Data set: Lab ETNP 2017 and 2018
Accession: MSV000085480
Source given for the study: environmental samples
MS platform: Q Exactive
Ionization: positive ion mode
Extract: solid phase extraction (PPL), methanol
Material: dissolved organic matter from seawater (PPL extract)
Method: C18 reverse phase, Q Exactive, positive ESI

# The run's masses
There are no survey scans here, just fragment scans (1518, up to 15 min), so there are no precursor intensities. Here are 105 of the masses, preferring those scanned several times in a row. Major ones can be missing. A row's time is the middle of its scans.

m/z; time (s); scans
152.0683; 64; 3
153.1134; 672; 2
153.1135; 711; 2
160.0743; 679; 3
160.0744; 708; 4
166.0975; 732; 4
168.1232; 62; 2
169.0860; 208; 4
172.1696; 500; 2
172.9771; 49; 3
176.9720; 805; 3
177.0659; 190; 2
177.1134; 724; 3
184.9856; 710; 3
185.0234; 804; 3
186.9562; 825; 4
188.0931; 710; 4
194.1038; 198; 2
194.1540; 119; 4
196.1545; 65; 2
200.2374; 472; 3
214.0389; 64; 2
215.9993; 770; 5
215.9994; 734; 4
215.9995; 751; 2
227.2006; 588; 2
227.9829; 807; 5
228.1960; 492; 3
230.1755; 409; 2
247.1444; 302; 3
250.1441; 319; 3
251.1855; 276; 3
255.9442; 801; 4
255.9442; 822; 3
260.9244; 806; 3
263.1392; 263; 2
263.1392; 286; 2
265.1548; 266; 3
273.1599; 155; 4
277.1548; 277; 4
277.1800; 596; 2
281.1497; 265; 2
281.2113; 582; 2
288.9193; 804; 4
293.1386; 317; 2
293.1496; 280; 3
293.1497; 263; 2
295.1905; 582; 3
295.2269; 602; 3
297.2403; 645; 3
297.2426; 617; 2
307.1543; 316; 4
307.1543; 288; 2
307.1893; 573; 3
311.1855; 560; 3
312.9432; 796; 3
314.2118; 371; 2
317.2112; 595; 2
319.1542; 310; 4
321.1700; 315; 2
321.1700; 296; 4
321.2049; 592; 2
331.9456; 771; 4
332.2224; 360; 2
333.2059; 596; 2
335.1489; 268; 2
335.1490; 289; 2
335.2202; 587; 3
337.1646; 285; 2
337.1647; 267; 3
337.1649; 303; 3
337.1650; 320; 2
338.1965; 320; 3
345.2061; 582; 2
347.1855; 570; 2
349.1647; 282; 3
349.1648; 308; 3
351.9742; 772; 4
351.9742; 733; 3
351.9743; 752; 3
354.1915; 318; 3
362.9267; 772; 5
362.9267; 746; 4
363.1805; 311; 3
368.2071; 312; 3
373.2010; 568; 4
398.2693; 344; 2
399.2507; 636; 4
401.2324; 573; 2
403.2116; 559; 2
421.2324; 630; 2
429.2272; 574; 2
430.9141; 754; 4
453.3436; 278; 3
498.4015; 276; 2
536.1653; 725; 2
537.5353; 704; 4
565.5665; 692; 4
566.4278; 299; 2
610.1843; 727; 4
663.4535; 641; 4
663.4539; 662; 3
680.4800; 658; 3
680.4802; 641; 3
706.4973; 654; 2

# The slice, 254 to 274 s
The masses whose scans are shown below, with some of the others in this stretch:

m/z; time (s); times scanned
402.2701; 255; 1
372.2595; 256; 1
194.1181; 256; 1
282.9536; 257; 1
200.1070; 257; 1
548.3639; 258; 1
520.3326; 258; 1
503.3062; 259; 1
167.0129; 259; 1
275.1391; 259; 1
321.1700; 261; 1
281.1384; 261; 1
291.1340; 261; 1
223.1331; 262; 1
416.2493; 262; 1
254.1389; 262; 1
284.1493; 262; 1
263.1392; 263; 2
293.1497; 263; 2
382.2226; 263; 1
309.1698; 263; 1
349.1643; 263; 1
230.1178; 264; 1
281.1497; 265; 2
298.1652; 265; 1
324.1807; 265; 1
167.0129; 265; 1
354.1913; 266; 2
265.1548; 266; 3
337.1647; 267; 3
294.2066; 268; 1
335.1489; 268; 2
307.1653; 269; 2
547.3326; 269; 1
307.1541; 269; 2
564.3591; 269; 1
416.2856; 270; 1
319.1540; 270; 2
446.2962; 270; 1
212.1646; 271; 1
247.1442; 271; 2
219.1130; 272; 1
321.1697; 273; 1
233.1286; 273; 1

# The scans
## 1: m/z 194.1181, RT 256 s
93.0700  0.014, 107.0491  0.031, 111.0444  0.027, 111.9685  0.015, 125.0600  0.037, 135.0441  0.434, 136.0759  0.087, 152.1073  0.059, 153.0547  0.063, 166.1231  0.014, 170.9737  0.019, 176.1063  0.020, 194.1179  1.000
The ion is C11H16NO2+. Confidence 0.96.
Peaks: 194.1179 C11H16NO2+ precursor | 176.1063 C11H14NO+ (loss of H2O) | 152.1073 C9H14NO+ (loss of C2H2O) | 136.0759 C8H10NO+ (loss of C3H6O) | 135.0441 C8H7O2+ (loss of C3H9N) | 125.0600 C7H9O2+ (loss of C4H7N) | 111.0444 C6H7O2+ (loss of C5H9N) | 107.0491 C7H7O+ (loss of C4H9NO)

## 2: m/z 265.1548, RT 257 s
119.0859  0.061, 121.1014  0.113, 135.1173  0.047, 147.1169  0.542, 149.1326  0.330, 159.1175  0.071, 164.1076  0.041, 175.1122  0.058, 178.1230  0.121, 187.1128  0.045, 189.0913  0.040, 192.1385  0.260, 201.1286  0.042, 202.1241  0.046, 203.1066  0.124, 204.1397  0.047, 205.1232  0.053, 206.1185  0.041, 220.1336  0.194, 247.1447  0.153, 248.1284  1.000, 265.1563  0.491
The ion is C14H21N2O3+. Confidence 0.99.
Peaks: 265.1563 C14H21N2O3+ precursor | 248.1284 C14H18NO3+ (loss of NH3) | 247.1447 C14H19N2O2+ (loss of H2O) | 220.1336 C13H18NO2+ (loss of CH3NO) | 206.1185 C12H16NO2+ (loss of C2H5NO) | 205.1232 C13H17O2+ (loss of CH4N2O) | 203.1066 C13H15O2+ (loss of CH6N2O) | 192.1385 C12H18NO+ (loss of C2H3NO2) | 189.0913 C12H13O2+ (loss of C2H8N2O) | 187.1128 C13H15O+ (loss of CH6N2O2) | 178.1230 C11H16NO+ (loss of C3H5NO2) | 175.1122 C12H15O+ (loss of C2H6N2O2) | 164.1076 C10H14NO+ | 159.1175 C12H15+ | 149.1326 C11H17+ | 147.1169 C11H15+ | 135.1173 C10H15+ | 121.1014 C9H13+ | 119.0859 C9H11+

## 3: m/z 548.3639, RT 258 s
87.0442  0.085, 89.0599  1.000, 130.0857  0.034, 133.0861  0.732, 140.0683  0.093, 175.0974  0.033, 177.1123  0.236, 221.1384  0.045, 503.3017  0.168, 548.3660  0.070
Ion C24H54NO12+, likely [M+NH4]+ of C24H50O12; structure open. Confidence 0.93.
Chance of each structure for C24H50O12 [M+NH4]+: 13% CCOCCOCCOCCOCCOCCOCCOCCOCCOCCOCCOCCO (in silico) | 87% something else
Peaks: 548.3660 C24H54NO12+ precursor | 221.1384 C10H21O5+ | 177.1123 C8H17O4+ | 133.0861 C6H13O3+ | 89.0599 C4H9O2+ | 87.0442 C4H7O2+

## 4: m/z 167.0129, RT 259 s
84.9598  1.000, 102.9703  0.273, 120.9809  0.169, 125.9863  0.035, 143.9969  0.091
Likely inorganic or metal-containing ion. Confidence 0.80.

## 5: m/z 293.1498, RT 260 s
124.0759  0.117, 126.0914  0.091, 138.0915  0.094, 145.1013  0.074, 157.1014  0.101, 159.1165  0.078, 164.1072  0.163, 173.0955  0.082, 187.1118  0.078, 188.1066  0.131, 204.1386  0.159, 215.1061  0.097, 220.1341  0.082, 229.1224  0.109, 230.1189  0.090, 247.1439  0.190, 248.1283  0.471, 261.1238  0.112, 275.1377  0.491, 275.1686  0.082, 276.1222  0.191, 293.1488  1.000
Ion C15H21N2O4+, likely [M+H]+ of C15H20N2O4; structure open. Confidence 0.73.
Chance of each structure for C15H20N2O4 [M+H]+: 17% Bripiodionen, CC(C)C1OC(=C2C(=O)C(CC(N)=O)N=C2O)C=CC1C | 9% Epiderstatin, CC1CC(C)C(O)=NC1=CC(=O)CC1CC(=O)N=C(O)C1 | 74% something else
Peaks: 293.1488 C15H21N2O4+ precursor | 276.1222 C15H18NO4+ (loss of NH3) | 261.1238 C14H17N2O3+ (loss of CH4O) | 248.1283 C14H18NO3+ (loss of CH3NO) | 247.1439 C14H19N2O2+ (loss of CH2O2) | 220.1341 C13H18NO2+ (loss of C2H3NO2) | 215.1061 C14H15O2+ (loss of CH6N2O2) | 204.1386 C13H18NO+ (loss of C2H3NO3) | 188.1066 C12H14NO+ | 187.1118 C13H15O+ | 173.0955 C12H13O+ | 164.1072 C10H14NO+ | 159.1165 C12H15+ | 157.1014 C12H13+ | 145.1013 C11H13+ | 138.0915 C8H12NO+ | 126.0914 C7H12NO+ | 124.0759 C7H10NO+

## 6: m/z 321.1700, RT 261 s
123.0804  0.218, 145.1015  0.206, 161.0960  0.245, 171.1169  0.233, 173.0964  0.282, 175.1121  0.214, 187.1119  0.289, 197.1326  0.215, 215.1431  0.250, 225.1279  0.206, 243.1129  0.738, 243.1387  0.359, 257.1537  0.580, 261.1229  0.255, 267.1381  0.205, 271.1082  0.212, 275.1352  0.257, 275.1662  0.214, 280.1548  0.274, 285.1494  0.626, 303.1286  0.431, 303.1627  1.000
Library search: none. No confident formula. Neutral losses: 2 H2O to 285.1494, 3 H2O to 267.1381, CH2O2 + H2O to 257.1537, C6H10O4 to 175.1121. Small ions: 171.1169 C13H15+, 145.1015 C11H13+, 123.0804 C8H11O+.

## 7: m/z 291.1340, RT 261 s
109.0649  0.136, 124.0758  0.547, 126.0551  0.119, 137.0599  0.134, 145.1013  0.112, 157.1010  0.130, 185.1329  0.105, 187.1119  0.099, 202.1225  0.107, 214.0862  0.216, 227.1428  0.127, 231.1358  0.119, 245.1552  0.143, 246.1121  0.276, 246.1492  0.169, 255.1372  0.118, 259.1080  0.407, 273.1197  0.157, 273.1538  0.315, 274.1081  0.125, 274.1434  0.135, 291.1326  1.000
The ion is C15H19N2O4+. Confidence 0.99.
Peaks: 291.1326 C15H19N2O4+ precursor | 274.1081 C15H16NO4+ (loss of NH3) | 259.1080 C14H15N2O3+ (loss of CH4O) | 246.1121 C14H16NO3+ (loss of CH3NO) | 214.0862 C13H12NO2+ (loss of C2H7NO2) | 202.1225 C13H16NO+ (loss of C2H3NO3) | 187.1119 C13H15O+ | 185.1329 C14H17+ | 157.1010 C12H13+ | 145.1013 C11H13+ | 137.0599 C8H9O2+ | 126.0551 C6H8NO2+ | 124.0758 C7H10NO+ | 109.0649 C7H9O+

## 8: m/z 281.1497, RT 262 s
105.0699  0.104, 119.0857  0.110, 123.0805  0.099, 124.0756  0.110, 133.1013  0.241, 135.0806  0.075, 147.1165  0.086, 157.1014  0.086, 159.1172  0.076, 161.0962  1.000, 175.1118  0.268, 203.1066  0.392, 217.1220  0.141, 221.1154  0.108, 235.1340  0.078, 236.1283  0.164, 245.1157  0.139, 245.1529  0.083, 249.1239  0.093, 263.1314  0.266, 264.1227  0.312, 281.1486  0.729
The ion is C14H21N2O4+. Another ion of the same compound would help confirm this. Confidence 0.94.
Peaks: 281.1486 C14H21N2O4+ precursor | 264.1227 C14H18NO4+ (loss of NH3) | 249.1239 C13H17N2O3+ (loss of CH4O) | 236.1283 C13H18NO3+ (loss of CH3NO) | 203.1066 C13H15O2+ (loss of CH6N2O2) | 175.1118 C12H15O+ | 161.0962 C11H13O+ | 159.1172 C12H15+ | 157.1014 C12H13+ | 147.1165 C11H15+ | 135.0806 C9H11O+ | 133.1013 C10H13+ | 124.0756 C7H10NO+ | 123.0805 C8H11O+ | 119.0857 C9H11+ | 105.0699 C8H9+

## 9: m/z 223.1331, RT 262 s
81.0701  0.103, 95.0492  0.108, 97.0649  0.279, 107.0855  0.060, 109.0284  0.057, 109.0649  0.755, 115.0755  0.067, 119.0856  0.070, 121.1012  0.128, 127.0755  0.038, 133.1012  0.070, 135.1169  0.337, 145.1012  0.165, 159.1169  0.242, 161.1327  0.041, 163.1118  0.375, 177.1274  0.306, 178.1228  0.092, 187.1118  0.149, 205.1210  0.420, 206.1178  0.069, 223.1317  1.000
The ion is C13H19O3+. Confidence 1.00.
Peaks: 223.1317 C13H19O3+ precursor | 187.1118 C13H15O+ (loss of 2 H2O) | 177.1274 C12H17O+ (loss of CH2O2) | 163.1118 C11H15O+ (loss of C2H4O2) | 161.1327 C12H17+ (loss of CH2O3) | 159.1169 C12H15+ (loss of CH2O2 + H2O) | 145.1012 C11H13+ (loss of C2H6O3) | 135.1169 C10H15+ (loss of C3H4O3) | 133.1012 C10H13+ (loss of C3H6O3) | 127.0755 C7H11O2+ (loss of C6H8O) | 121.1012 C9H13+ | 119.0856 C9H11+ | 115.0755 C6H11O2+ | 109.0649 C7H9O+ | 109.0284 C6H5O2+ | 107.0855 C8H11+ | 97.0649 C6H9O+ | 95.0492 C6H7O+ | 81.0701 C6H9+

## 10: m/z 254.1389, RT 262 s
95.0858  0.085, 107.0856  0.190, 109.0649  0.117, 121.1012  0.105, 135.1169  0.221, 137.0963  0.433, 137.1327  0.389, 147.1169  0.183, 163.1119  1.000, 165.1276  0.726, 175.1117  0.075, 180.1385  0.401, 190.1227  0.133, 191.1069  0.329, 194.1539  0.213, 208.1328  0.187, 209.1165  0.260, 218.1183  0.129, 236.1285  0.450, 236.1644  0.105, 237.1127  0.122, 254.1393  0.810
The ion is C13H20NO4+. Confidence 0.99.
Peaks: 254.1393 C13H20NO4+ precursor | 237.1127 C13H17O4+ (loss of NH3) | 236.1285 C13H18NO3+ (loss of H2O) | 218.1183 C13H16NO2+ (loss of 2 H2O) | 209.1165 C12H17O3+ (loss of CH3NO) | 208.1328 C12H18NO2+ (loss of CH2O2) | 191.1069 C12H15O2+ (loss of CH5NO2) | 190.1227 C12H16NO+ (loss of CH2O2 + H2O) | 180.1385 C11H18NO+ (loss of C2H2O3) | 175.1117 C12H15O+ (loss of CH5NO3) | 165.1276 C11H17O+ (loss of C2H3NO3) | 163.1119 C11H15O+ (loss of C2H5NO3) | 147.1169 C11H15+ | 137.1327 C10H17+ | 137.0963 C9H13O+ | 135.1169 C10H15+ | 121.1012 C9H13+ | 109.0649 C7H9O+ | 107.0856 C8H11+ | 95.0858 C7H11+

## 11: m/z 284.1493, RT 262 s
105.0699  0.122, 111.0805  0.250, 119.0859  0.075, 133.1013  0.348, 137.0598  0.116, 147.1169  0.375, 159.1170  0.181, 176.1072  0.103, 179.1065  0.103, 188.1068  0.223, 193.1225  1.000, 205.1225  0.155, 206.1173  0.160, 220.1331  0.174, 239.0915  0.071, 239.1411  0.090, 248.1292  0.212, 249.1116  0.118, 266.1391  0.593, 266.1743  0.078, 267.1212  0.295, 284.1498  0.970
The ion is C14H22NO5+. Confidence 0.99.
Peaks: 284.1498 C14H22NO5+ precursor | 266.1391 C14H20NO4+ (loss of H2O) | 249.1116 C14H17O4+ (loss of H2O + NH3) | 248.1292 C14H18NO3+ (loss of 2 H2O) | 239.0915 C12H15O5+ (loss of C2H7N) | 220.1331 C13H18NO2+ (loss of CH2O2 + H2O) | 206.1173 C12H16NO2+ (loss of C2H6O3) | 205.1225 C13H17O2+ (loss of CH5NO3) | 193.1225 C12H17O2+ (loss of C2H5NO3) | 188.1068 C12H14NO+ | 179.1065 C11H15O2+ | 176.1072 C11H14NO+ | 159.1170 C12H15+ | 147.1169 C11H15+ | 137.0598 C8H9O2+ | 133.1013 C10H13+ | 119.0859 C9H11+ | 111.0805 C7H11O+ | 105.0699 C8H9+

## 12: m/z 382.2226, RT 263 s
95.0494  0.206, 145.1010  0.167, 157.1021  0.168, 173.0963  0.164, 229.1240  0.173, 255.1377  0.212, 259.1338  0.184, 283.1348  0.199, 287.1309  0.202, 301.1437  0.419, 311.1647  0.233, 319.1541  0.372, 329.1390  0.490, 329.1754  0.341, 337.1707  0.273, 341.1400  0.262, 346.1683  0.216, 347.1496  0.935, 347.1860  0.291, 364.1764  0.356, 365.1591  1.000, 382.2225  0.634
Tentative composition C20H32NO6+. Another ion of the same compound would help confirm this.

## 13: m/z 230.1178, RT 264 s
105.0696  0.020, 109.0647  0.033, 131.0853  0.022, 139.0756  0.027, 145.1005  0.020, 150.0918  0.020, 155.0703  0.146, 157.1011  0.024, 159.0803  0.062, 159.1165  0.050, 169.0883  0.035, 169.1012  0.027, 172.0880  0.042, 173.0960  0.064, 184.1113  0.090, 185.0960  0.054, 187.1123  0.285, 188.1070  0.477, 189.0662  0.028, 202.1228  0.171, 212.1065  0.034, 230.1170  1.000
The ion is C14H16NO2+. Confidence 0.99.
Peaks: 230.1170 C14H16NO2+ precursor | 212.1065 C14H14NO+ (loss of H2O) | 202.1228 C13H16NO+ (loss of CO) | 188.1070 C12H14NO+ (loss of C2H2O) | 187.1123 C13H15O+ (loss of HNCO) | 185.0960 C13H13O+ (loss of CH3NO) | 184.1113 C13H14N+ (loss of CH2O2) | 173.0960 C12H13O+ (loss of C2H3NO) | 169.1012 C13H13+ (loss of CH3NO2) | 159.1165 C12H15+ (loss of C2HNO2) | 159.0803 C11H11O+ (loss of C3H5NO) | 157.1011 C12H13+ (loss of C2H3NO2) | 150.0918 C9H12NO+ (loss of C5H4O) | 145.1005 C11H13+ (loss of C3H3NO2) | 139.0756 C8H11O2+ (loss of C6H5N) | 131.0853 C10H11+ (loss of C4H5NO2) | 109.0647 C7H9O+ | 105.0696 C8H9+

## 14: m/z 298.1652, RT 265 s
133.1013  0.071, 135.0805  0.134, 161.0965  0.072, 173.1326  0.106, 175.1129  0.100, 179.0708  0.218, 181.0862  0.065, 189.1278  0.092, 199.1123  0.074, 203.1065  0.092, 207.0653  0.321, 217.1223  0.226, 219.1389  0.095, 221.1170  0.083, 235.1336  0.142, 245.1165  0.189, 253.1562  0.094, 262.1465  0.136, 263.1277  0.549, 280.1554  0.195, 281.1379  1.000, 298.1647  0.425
The ion is C15H24NO5+. Confidence 1.00.
Peaks: 298.1647 C15H24NO5+ precursor | 281.1379 C15H21O5+ (loss of NH3) | 280.1554 C15H22NO4+ (loss of H2O) | 263.1277 C15H19O4+ (loss of H2O + NH3) | 245.1165 C15H17O3+ (loss of 2 H2O + NH3) | 235.1336 C14H19O3+ (loss of CH5NO2) | 221.1170 C13H17O3+ (loss of C2H7NO2) | 219.1389 C14H19O2+ (loss of CH5NO3) | 217.1223 C14H17O2+ | 203.1065 C13H15O2+ | 199.1123 C14H15O+ | 189.1278 C13H17O+ | 181.0862 C10H13O3+ | 179.0708 C10H11O3+ | 175.1129 C12H15O+ | 173.1326 C13H17+ | 161.0965 C11H13O+ | 135.0805 C9H11O+ | 133.1013 C10H13+

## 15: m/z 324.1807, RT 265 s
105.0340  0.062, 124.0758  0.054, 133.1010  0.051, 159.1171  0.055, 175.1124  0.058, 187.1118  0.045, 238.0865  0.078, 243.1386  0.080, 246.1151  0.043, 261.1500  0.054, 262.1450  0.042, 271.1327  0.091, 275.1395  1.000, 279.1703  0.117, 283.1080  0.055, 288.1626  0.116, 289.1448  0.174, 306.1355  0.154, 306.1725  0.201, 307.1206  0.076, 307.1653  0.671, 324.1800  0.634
Tentative composition C17H26NO5+. Much of the strong signal is not assigned to this ion.

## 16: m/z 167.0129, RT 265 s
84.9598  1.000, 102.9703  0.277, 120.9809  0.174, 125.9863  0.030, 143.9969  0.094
Likely inorganic or metal-containing ion. Confidence 0.80.

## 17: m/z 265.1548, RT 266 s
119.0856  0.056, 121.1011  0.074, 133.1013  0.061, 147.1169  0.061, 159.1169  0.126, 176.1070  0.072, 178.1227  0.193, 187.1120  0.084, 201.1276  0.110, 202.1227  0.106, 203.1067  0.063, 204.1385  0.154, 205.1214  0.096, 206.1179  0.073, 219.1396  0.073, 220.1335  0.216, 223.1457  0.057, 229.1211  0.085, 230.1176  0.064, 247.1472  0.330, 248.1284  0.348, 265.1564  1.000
The ion is C14H21N2O3+. Confidence 0.95.
Peaks: 265.1564 C14H21N2O3+ precursor | 248.1284 C14H18NO3+ (loss of NH3) | 230.1176 C14H16NO2+ (loss of H2O + NH3) | 220.1335 C13H18NO2+ (loss of CH3NO) | 206.1179 C12H16NO2+ (loss of C2H5NO) | 204.1385 C13H18NO+ (loss of CH3NO2) | 203.1067 C13H15O2+ (loss of CH6N2O) | 202.1227 C13H16NO+ (loss of CH5NO2) | 187.1120 C13H15O+ (loss of CH6N2O2) | 178.1227 C11H16NO+ (loss of C3H5NO2) | 176.1070 C11H14NO+ (loss of C3H7NO2) | 159.1169 C12H15+ | 147.1169 C11H15+ | 133.1013 C10H13+ | 121.1011 C9H13+ | 119.0856 C9H11+

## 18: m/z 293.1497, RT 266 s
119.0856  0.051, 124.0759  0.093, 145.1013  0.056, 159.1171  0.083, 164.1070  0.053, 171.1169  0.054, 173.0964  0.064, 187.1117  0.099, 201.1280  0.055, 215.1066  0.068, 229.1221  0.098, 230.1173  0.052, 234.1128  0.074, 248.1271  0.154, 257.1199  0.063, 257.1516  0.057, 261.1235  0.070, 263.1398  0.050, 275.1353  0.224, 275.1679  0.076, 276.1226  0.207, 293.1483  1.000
The ion is C15H21N2O4+. Confidence 0.99.
Chance of each structure for C15H20N2O4 [M+H]+: 17% Bripiodionen, CC(C)C1OC(=C2C(=O)C(CC(N)=O)N=C2O)C=CC1C | 12% Epiderstatin, CC1CC(C)C(O)=NC1=CC(=O)CC1CC(=O)N=C(O)C1 | 3% CC1CC(C)C(O)=C(C(=N)CC2CC(=O)NC(=O)C2)C1=O | 68% something else
Peaks: 293.1483 C15H21N2O4+ precursor | 276.1226 C15H18NO4+ (loss of NH3) | 263.1398 C14H19N2O3+ (loss of CH2O) | 261.1235 C14H17N2O3+ (loss of CH4O) | 234.1128 C13H16NO3+ (loss of C2H5NO) | 230.1173 C14H16NO2+ (loss of CH5NO2) | 215.1066 C14H15O2+ (loss of CH6N2O2) | 201.1280 C14H17O+ (loss of CH4N2O3) | 187.1117 C13H15O+ | 173.0964 C12H13O+ | 171.1169 C13H15+ | 164.1070 C10H14NO+ | 159.1171 C12H15+ | 145.1013 C11H13+ | 124.0759 C7H10NO+ | 119.0856 C9H11+

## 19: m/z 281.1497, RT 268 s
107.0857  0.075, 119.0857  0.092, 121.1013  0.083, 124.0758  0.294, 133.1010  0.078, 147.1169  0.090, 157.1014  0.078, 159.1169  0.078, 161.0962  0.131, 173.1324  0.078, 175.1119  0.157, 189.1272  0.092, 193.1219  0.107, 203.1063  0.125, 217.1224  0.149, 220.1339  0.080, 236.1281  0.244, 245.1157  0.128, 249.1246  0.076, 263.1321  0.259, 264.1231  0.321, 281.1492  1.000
The ion is C14H21N2O4+. Another ion of the same compound would help confirm this. Confidence 0.96.
Peaks: 281.1492 C14H21N2O4+ precursor | 264.1231 C14H18NO4+ (loss of NH3) | 249.1246 C13H17N2O3+ (loss of CH4O) | 236.1281 C13H18NO3+ (loss of CH3NO) | 220.1339 C13H18NO2+ (loss of CH3NO2) | 203.1063 C13H15O2+ (loss of CH6N2O2) | 193.1219 C12H17O2+ (loss of C2H4N2O2) | 189.1272 C13H17O+ (loss of CH4N2O3) | 175.1119 C12H15O+ | 173.1324 C13H17+ | 161.0962 C11H13O+ | 159.1169 C12H15+ | 157.1014 C12H13+ | 147.1169 C11H15+ | 133.1010 C10H13+ | 124.0758 C7H10NO+ | 121.1013 C9H13+ | 119.0857 C9H11+ | 107.0857 C8H11+

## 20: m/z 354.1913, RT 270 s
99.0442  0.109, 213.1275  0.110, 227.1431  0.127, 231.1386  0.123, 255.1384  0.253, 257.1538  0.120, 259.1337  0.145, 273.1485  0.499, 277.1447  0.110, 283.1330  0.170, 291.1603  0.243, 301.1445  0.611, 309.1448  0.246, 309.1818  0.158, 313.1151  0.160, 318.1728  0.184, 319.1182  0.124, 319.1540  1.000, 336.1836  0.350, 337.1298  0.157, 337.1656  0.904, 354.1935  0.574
The ion is C18H28NO6+. Confidence 1.00.
Peaks: 354.1935 C18H28NO6+ precursor | 337.1656 C18H25O6+ (loss of NH3) | 319.1540 C18H23O5+ (loss of H2O + NH3) | 301.1445 C18H21O4+ (loss of 2 H2O + NH3) | 291.1603 C17H23O4+ (loss of CH5NO2) | 283.1330 C18H19O3+ | 277.1447 C16H21O4+ (loss of C2H7NO2) | 273.1485 C17H21O3+ | 259.1337 C16H19O3+ | 257.1538 C17H21O2+ | 255.1384 C17H19O2+ | 231.1386 C15H19O2+ | 227.1431 C16H19O+ | 213.1275 C15H17O+ | 99.0442 C5H7O2+

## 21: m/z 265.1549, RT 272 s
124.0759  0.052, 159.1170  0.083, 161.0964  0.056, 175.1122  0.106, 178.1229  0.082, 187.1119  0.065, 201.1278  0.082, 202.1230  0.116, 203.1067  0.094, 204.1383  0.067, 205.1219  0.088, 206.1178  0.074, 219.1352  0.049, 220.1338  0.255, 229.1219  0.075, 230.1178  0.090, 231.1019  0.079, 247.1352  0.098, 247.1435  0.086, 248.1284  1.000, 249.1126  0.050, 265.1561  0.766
The ion is C14H21N2O3+. Confidence 0.99.
Peaks: 265.1561 C14H21N2O3+ precursor | 248.1284 C14H18NO3+ (loss of NH3) | 247.1435 C14H19N2O2+ (loss of H2O) | 230.1178 C14H16NO2+ (loss of H2O + NH3) | 220.1338 C13H18NO2+ (loss of CH3NO) | 206.1178 C12H16NO2+ (loss of C2H5NO) | 205.1219 C13H17O2+ (loss of CH4N2O) | 204.1383 C13H18NO+ (loss of CH3NO2) | 203.1067 C13H15O2+ (loss of CH6N2O) | 202.1230 C13H16NO+ (loss of CH5NO2) | 187.1119 C13H15O+ (loss of CH6N2O2) | 178.1229 C11H16NO+ (loss of C3H5NO2) | 175.1122 C12H15O+ (loss of C2H6N2O2) | 161.0964 C11H13O+ | 159.1170 C12H15+ | 124.0759 C7H10NO+

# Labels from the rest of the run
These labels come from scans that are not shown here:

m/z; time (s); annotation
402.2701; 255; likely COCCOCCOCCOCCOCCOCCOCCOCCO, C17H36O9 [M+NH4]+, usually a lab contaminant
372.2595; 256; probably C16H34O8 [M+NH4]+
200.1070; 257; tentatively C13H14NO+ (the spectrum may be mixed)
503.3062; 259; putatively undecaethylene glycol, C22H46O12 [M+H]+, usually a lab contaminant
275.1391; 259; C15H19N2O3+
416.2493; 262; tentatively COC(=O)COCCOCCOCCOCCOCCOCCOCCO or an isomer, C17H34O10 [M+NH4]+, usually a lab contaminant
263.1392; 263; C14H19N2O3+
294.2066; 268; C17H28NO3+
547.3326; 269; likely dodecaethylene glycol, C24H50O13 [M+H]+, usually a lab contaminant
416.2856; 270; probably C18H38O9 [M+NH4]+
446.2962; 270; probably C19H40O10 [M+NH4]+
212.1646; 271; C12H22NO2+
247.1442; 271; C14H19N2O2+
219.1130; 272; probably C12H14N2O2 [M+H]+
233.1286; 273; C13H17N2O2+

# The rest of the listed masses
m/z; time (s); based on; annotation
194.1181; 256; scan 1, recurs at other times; C11H16NO2+ (perhaps background, or a peak's tail)
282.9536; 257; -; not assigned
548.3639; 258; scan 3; probably C24H50O12 [M+NH4]+
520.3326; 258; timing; probably [M+NH4]+ of the molecule that gives 503.3062 (putatively undecaethylene glycol), usually a lab contaminant
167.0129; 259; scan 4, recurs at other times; probably an inorganic or metal-containing ion (perhaps background, or a peak's tail)
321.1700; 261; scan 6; not assigned
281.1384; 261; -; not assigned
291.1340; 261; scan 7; C15H19N2O4+
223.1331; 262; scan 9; C13H19O3+
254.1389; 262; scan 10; C13H20NO4+
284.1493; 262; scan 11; C14H22NO5+
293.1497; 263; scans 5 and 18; probably C15H20N2O4 [M+H]+
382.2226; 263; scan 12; tentatively C20H32NO6+
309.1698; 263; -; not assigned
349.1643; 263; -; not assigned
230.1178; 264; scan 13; C14H16NO2+
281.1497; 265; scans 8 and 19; probably C14H21N2O4+
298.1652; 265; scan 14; C15H24NO5+
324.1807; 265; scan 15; tentatively C17H26NO5+ (the spectrum may be mixed)
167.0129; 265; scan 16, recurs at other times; probably an inorganic or metal-containing ion (perhaps background, or a peak's tail)
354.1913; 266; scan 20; C18H28NO6+
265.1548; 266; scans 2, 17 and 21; C14H21N2O3+
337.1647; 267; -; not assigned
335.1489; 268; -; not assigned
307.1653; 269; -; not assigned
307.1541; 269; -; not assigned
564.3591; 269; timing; probably [M+NH4]+ of the molecule that gives 547.3326 (likely dodecaethylene glycol), usually a lab contaminant
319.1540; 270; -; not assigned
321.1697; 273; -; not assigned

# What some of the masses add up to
- At 259 s, 2 masses probably come from one molecule, putatively undecaethylene glycol (C22H46O12), usually a lab contaminant: 503.3062 [M+H]+ and 520.3326 [M+NH4]+.
- At 269 s, 2 masses probably come from one molecule, likely dodecaethylene glycol (C24H50O13), usually a lab contaminant: 547.3326 [M+H]+ and 564.3591 [M+NH4]+.